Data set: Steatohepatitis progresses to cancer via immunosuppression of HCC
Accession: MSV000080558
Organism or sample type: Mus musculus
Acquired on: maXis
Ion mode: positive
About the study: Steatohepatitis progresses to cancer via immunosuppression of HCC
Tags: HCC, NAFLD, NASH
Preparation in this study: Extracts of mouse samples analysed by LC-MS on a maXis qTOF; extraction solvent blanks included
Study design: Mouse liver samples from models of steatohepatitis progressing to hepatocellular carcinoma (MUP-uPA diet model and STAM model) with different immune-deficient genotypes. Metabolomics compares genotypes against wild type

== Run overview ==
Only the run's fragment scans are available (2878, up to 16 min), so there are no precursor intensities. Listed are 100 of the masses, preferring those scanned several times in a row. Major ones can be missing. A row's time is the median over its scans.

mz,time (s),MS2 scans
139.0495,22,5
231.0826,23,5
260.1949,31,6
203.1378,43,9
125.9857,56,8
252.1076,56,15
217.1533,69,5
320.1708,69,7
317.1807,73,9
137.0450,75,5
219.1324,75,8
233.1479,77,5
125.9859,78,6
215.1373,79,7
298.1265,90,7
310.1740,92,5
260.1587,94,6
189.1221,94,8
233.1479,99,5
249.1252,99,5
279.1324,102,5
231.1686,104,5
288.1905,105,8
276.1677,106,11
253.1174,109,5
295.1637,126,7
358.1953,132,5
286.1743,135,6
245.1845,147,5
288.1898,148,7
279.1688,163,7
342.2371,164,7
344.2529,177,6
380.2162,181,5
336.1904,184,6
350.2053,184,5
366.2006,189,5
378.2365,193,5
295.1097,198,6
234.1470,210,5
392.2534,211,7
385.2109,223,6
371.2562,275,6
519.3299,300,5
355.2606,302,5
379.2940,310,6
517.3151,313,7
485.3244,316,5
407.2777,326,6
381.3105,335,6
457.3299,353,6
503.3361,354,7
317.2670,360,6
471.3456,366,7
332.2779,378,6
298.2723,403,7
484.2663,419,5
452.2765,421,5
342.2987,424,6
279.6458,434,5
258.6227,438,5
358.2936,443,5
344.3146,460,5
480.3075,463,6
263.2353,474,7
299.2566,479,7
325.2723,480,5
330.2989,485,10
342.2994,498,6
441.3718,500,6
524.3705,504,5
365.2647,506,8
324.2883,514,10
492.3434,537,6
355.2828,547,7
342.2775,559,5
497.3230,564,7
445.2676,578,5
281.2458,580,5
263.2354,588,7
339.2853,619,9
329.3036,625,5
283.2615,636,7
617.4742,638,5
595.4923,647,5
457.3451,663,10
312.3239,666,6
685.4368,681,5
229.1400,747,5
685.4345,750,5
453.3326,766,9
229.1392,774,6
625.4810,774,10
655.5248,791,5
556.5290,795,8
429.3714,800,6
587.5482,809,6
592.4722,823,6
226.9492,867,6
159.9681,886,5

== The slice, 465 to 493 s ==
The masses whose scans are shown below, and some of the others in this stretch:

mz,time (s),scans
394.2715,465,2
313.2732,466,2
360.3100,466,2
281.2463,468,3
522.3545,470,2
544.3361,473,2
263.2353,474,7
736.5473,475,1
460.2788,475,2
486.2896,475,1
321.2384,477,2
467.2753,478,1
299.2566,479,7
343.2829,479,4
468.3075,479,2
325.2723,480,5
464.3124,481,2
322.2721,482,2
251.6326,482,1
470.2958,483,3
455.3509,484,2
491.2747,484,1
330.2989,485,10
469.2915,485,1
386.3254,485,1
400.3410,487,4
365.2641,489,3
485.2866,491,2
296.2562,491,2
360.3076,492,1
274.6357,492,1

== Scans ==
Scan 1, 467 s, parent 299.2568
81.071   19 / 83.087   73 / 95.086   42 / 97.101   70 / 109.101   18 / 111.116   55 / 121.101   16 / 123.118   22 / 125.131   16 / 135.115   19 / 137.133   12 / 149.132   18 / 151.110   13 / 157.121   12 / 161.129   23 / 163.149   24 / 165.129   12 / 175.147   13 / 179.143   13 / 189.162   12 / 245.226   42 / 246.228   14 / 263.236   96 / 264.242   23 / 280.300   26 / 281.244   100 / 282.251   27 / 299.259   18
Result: Composition C18H35O3+; not identified further.
Peak assignments: 299.259 C18H35O3+ (precursor); 281.244 C18H33O2+; 263.236 C18H31O+; 245.226 C18H29+; 157.121 C9H17O2+; 151.110 C10H15O+; 149.132 C11H17+; 135.115 C10H15+; 125.131 C9H17+; 121.101 C9H13+; 111.116 C8H15+; 109.101 C8H13+; 97.101 C7H13+; 95.086 C7H11+; 81.071 C6H9+

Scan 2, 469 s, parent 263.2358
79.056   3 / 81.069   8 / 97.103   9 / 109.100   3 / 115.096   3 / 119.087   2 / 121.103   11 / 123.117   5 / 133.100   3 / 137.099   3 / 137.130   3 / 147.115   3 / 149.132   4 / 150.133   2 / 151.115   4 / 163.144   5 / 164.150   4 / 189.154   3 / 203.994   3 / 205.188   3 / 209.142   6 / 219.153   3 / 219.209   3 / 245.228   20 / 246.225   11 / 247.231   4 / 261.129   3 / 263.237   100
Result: Composition C18H31O+; not identified further.

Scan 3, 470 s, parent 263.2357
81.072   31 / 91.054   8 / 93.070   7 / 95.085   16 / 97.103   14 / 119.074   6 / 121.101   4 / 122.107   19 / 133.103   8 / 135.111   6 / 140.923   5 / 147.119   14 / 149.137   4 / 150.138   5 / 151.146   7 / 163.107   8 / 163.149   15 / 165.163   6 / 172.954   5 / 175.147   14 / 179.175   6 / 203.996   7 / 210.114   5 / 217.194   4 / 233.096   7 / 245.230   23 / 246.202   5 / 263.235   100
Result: Composition C18H31O+; not identified further.

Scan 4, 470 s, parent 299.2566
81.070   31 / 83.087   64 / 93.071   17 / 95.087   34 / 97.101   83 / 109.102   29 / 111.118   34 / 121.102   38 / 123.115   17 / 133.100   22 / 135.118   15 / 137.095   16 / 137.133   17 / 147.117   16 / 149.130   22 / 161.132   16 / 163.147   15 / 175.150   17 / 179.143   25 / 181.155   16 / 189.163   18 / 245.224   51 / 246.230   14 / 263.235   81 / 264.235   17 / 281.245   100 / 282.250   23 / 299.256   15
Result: Composition C18H35O3+; not identified further.
Peak assignments: 299.256 C18H35O3+ (precursor); 281.245 C18H33O2+; 263.235 C18H31O+; 245.224 C18H29+; 163.147 C12H19+; 161.132 C12H17+; 147.117 C11H15+; 137.133 C10H17+; 137.095 C9H13O+; 133.100 C10H13+; 123.115 C9H15+; 121.102 C9H13+; 109.102 C8H13+; 97.101 C7H13+; 93.071 C7H9+; 81.070 C6H9+

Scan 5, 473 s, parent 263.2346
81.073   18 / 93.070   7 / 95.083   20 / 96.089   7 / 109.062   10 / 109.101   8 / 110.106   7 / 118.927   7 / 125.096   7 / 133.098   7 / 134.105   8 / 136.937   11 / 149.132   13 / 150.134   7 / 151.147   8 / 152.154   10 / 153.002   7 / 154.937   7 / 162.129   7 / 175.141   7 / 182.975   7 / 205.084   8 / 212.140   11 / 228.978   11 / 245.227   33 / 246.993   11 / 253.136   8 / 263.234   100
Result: Tentative composition C18H31O+.

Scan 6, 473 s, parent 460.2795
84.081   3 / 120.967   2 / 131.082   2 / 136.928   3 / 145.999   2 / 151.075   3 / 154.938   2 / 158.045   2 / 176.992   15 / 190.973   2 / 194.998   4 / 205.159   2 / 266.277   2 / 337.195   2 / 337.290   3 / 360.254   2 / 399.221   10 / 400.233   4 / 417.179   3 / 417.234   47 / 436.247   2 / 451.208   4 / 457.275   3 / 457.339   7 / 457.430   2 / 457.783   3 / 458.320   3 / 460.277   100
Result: A weak lead: LPE O-16:1, C21H44NO6P, [M+Na]+.
Peak assignments: 460.277 C21H44NNaO6P+ (precursor); 417.234 C19H39NaO6P+; 205.159 C14H21O+; 176.992 C3H7NaO5P+; 151.075 C9H11O2+; 145.999 C4H5NO3P+; 120.967 C2H2O4P+; 84.081 C5H10N+

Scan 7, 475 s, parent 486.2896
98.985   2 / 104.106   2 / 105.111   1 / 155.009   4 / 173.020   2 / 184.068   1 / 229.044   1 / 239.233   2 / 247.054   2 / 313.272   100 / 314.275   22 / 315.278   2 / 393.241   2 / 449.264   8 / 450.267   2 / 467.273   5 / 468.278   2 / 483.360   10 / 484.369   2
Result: A weak lead: LPG 16:0, C22H45O9P, [M+H]+. What was isolated is the M+1 isotope of that ion.

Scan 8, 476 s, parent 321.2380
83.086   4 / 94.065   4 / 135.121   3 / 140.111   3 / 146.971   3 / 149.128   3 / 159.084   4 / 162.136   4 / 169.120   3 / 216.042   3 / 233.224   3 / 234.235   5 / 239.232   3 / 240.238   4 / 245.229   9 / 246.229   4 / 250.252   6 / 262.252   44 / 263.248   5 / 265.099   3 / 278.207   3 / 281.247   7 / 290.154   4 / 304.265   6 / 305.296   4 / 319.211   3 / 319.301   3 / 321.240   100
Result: Composition C18H34NaO3+; not identified further. This ion alone may not settle the call.

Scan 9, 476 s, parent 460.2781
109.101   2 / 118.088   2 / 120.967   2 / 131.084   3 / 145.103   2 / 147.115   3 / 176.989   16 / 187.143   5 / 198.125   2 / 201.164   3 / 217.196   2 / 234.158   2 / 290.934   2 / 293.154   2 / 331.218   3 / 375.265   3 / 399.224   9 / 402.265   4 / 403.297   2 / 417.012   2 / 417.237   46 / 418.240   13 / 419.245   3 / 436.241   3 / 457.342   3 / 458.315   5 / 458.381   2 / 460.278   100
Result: Likely the lipid LPE O-16:1 (C21H44NO6P, [M+Na]+).
Peak assignments: 460.278 C21H44NNaO6P+ (precursor); 417.237 C19H39NaO6P+; 399.224 C19H37NaO5P+; 201.164 C15H21+; 131.084 C10H11+; 120.967 C2H2O4P+; 109.101 C8H13+

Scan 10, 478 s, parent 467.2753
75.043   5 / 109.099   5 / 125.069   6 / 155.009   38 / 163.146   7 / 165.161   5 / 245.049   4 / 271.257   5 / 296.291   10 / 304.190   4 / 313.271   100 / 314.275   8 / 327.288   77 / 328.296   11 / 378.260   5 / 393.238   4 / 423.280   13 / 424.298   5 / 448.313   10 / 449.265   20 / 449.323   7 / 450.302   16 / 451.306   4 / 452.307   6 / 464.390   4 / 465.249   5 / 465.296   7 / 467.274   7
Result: A weak lead: LPG 16:0, C22H45O9P, [M+H-H2O]+.
Peak assignments: 467.274 C22H44O8P+ (precursor); 449.265 C22H42O7P+; 393.238 C19H38O6P+; 327.288 C20H39O3+; 313.271 C19H37O3+; 163.146 C12H19+; 155.009 C3H8O5P+; 75.043 C3H7O2+

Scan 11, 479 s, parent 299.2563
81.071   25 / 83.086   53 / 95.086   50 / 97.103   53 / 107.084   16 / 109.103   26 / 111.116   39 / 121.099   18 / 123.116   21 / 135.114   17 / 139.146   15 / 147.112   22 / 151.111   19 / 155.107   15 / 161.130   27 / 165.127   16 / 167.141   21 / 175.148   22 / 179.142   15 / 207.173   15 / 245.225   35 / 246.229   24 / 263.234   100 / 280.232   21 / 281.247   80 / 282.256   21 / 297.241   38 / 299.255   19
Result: Composition C18H35O3+; not identified further.
Peak assignments: 299.255 C18H35O3+ (precursor); 281.247 C18H33O2+; 263.234 C18H31O+; 245.225 C18H29+; 167.141 C11H19O+; 161.130 C12H17+; 155.107 C9H15O2+; 151.111 C10H15O+; 123.116 C9H15+; 121.099 C9H13+; 111.116 C8H15+; 107.084 C8H11+; 95.086 C7H11+; 83.086 C6H11+; 81.071 C6H9+

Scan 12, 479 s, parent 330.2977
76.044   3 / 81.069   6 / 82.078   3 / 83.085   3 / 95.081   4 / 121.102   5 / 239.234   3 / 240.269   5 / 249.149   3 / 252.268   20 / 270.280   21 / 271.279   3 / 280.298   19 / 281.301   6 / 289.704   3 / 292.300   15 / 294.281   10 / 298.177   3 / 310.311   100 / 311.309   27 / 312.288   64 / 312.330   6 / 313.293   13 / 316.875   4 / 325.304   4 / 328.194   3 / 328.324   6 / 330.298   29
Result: Composition C19H40NO3+; not identified further.

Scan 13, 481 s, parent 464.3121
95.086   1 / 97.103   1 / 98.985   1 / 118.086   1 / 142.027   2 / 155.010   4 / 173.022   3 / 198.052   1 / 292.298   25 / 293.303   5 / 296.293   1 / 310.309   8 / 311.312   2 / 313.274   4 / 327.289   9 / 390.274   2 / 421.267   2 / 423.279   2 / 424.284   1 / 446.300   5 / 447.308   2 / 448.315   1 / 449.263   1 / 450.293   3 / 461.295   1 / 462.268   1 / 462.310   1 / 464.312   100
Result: A weak lead: LPE O-18:2, C23H46NO6P, [M+H]+.
Peak assignments: 450.293 C22H45NO6P+; 446.300 C23H45NO5P+; 421.267 C21H42O6P+; 390.274 C20H41NO4P+; 327.289 C20H39O3+; 310.309 C20H40NO+; 292.298 C20H38N+; 155.010 C3H8O5P+

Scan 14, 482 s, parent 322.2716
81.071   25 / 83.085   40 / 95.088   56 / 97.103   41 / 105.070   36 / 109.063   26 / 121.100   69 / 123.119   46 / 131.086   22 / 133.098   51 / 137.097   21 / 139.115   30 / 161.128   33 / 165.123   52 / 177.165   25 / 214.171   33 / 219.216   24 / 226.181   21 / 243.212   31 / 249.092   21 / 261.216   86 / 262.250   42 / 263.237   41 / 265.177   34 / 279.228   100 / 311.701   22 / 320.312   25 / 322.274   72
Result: Tentative composition C20H36NO2+.

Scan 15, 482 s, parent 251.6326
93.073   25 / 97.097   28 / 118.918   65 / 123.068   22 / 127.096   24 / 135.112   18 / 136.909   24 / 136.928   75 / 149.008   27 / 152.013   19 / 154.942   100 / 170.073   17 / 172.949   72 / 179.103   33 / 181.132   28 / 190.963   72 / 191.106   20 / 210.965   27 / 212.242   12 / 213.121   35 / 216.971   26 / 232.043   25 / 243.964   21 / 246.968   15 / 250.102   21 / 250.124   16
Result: Likely inorganic or metal-containing ion. This scan alone may not settle the call.

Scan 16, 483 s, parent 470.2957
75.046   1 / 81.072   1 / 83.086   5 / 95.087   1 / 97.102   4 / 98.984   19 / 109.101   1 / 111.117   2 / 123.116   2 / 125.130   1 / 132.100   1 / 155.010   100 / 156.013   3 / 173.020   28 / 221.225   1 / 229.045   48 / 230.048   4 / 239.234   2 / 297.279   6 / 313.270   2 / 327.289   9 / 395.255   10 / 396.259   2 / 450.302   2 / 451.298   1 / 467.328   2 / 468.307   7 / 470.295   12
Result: A weak lead: LPG O-16:1, C22H45O8P, [M+H]+. What was isolated is the M+1 isotope of that ion.

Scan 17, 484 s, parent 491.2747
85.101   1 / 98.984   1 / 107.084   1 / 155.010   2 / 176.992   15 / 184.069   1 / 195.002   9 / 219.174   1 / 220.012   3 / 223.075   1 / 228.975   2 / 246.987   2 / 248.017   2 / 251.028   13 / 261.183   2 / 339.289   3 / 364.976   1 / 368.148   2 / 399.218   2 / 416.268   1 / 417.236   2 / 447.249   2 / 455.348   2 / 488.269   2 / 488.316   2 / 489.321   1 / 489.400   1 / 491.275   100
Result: A weak lead: LPG O-16:1, C22H45O8P, [M+Na]+.
Peak assignments: 491.275 C22H45NaO8P+ (precursor); 339.289 C21H39O3+; 261.183 C17H25O2+; 251.028 C6H13NaO7P+; 219.174 C15H23O+; 195.002 C3H9NaO6P+; 176.992 C3H7NaO5P+; 107.084 C8H11+; 85.101 C6H13+

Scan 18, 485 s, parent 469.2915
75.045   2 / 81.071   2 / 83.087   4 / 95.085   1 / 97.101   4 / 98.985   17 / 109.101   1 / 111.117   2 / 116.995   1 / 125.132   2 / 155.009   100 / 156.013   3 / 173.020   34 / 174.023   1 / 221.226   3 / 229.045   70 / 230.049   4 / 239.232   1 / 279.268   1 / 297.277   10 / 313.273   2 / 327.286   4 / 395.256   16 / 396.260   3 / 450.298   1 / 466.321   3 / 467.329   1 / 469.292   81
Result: Appears at about the same time as scan 17, and the two masses fit one molecule, C22H45O8P, as [M+Na]+ there and [M+H]+ here. Lipid LPG O-16:1 (C22H45O8P, [M+H]+); chains and positions are not fixed.
Peak assignments: 469.292 C22H46O8P+ (precursor); 395.256 C19H40O6P+; 297.277 C19H37O2+; 229.045 C6H14O7P+; 173.020 C3H10O6P+; 155.009 C3H8O5P+; 98.985 H4O4P+; 97.101 C7H13+

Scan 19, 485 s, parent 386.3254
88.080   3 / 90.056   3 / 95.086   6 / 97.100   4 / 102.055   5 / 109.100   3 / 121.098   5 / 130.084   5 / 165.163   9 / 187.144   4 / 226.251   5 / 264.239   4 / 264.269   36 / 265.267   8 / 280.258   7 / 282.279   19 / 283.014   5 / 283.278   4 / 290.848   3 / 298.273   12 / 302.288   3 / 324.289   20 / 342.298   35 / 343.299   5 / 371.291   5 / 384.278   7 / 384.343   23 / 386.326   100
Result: Tentative composition C22H44NO4+.
Peak assignments: 386.326 C22H44NO4+ (precursor); 342.298 C20H40NO3+; 324.289 C20H38NO2+; 298.273 C18H36NO2+; 282.279 C18H36NO+; 264.269 C18H34N+; 226.251 C15H32N+; 165.163 C12H21+; 109.100 C8H13+; 102.055 C4H8NO2+; 97.100 C7H13+; 95.086 C7H11+; 90.056 C3H8NO2+

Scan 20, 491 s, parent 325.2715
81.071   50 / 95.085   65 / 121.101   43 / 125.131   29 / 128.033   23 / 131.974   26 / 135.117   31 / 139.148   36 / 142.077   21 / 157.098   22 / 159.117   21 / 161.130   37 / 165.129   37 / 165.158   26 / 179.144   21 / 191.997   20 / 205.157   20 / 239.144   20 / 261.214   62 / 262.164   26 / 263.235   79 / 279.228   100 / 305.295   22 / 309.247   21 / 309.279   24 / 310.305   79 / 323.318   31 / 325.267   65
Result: Tentative composition C20H37O3+.

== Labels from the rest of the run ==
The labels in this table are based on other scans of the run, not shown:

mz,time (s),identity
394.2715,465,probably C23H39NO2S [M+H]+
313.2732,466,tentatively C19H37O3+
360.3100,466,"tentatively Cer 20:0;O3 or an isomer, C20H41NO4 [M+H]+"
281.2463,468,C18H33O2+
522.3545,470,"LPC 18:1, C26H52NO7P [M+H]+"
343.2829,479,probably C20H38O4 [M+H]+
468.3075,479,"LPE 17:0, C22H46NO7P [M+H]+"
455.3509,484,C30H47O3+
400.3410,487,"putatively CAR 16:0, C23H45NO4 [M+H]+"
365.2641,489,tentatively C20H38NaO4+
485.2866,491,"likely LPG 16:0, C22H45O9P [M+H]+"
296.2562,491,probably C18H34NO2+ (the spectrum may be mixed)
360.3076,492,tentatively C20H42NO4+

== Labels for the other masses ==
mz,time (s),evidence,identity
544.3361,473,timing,probably [M+Na]+ of the molecule that gives 522.3545 (LPC 18:1)
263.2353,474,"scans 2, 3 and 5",probably C18H31O+
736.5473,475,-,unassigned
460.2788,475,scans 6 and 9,"likely LPE O-16:1, C21H44NO6P [M+Na]+"
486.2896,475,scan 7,perhaps an isotope peak of C22H46O9P+
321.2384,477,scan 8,probably C18H34NaO3+
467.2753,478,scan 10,"tentatively LPG 16:0, C22H45O9P [M+H-H2O]+"
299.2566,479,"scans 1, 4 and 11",C18H35O3+
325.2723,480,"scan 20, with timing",probably [M+H-H2O]+ of the molecule that gives 343.2829 (C20H38O4)
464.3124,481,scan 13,"tentatively LPE O-18:2, C23H46NO6P [M+H]+"
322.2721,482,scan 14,tentatively C20H36NO2+
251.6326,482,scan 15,probably an inorganic or metal-containing ion
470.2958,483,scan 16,perhaps an isotope peak of C22H46O8P+
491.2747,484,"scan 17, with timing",probably [M+Na]+ of the molecule that gives 469.2915 (LPG O-16:1)
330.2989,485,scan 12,probably C19H40NO3+
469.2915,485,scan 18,"LPG O-16:1, C22H45O8P [M+H]+"
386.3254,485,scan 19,tentatively C22H44NO4+
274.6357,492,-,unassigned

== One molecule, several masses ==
- At 470 s, 2 masses probably come from one molecule, LPC 18:1 (C26H52NO7P): 522.3545 [M+H]+ and 544.3361 [M+Na]+.
- At 479 s, 2 masses probably come from one molecule, C20H38O4: 343.2829 [M+H]+ and 325.2723 [M+H-H2O]+.
- At 485 s, 2 masses probably come from one molecule, LPG O-16:1 (C22H45O8P): 469.2915 [M+H]+ and 491.2747 [M+Na]+.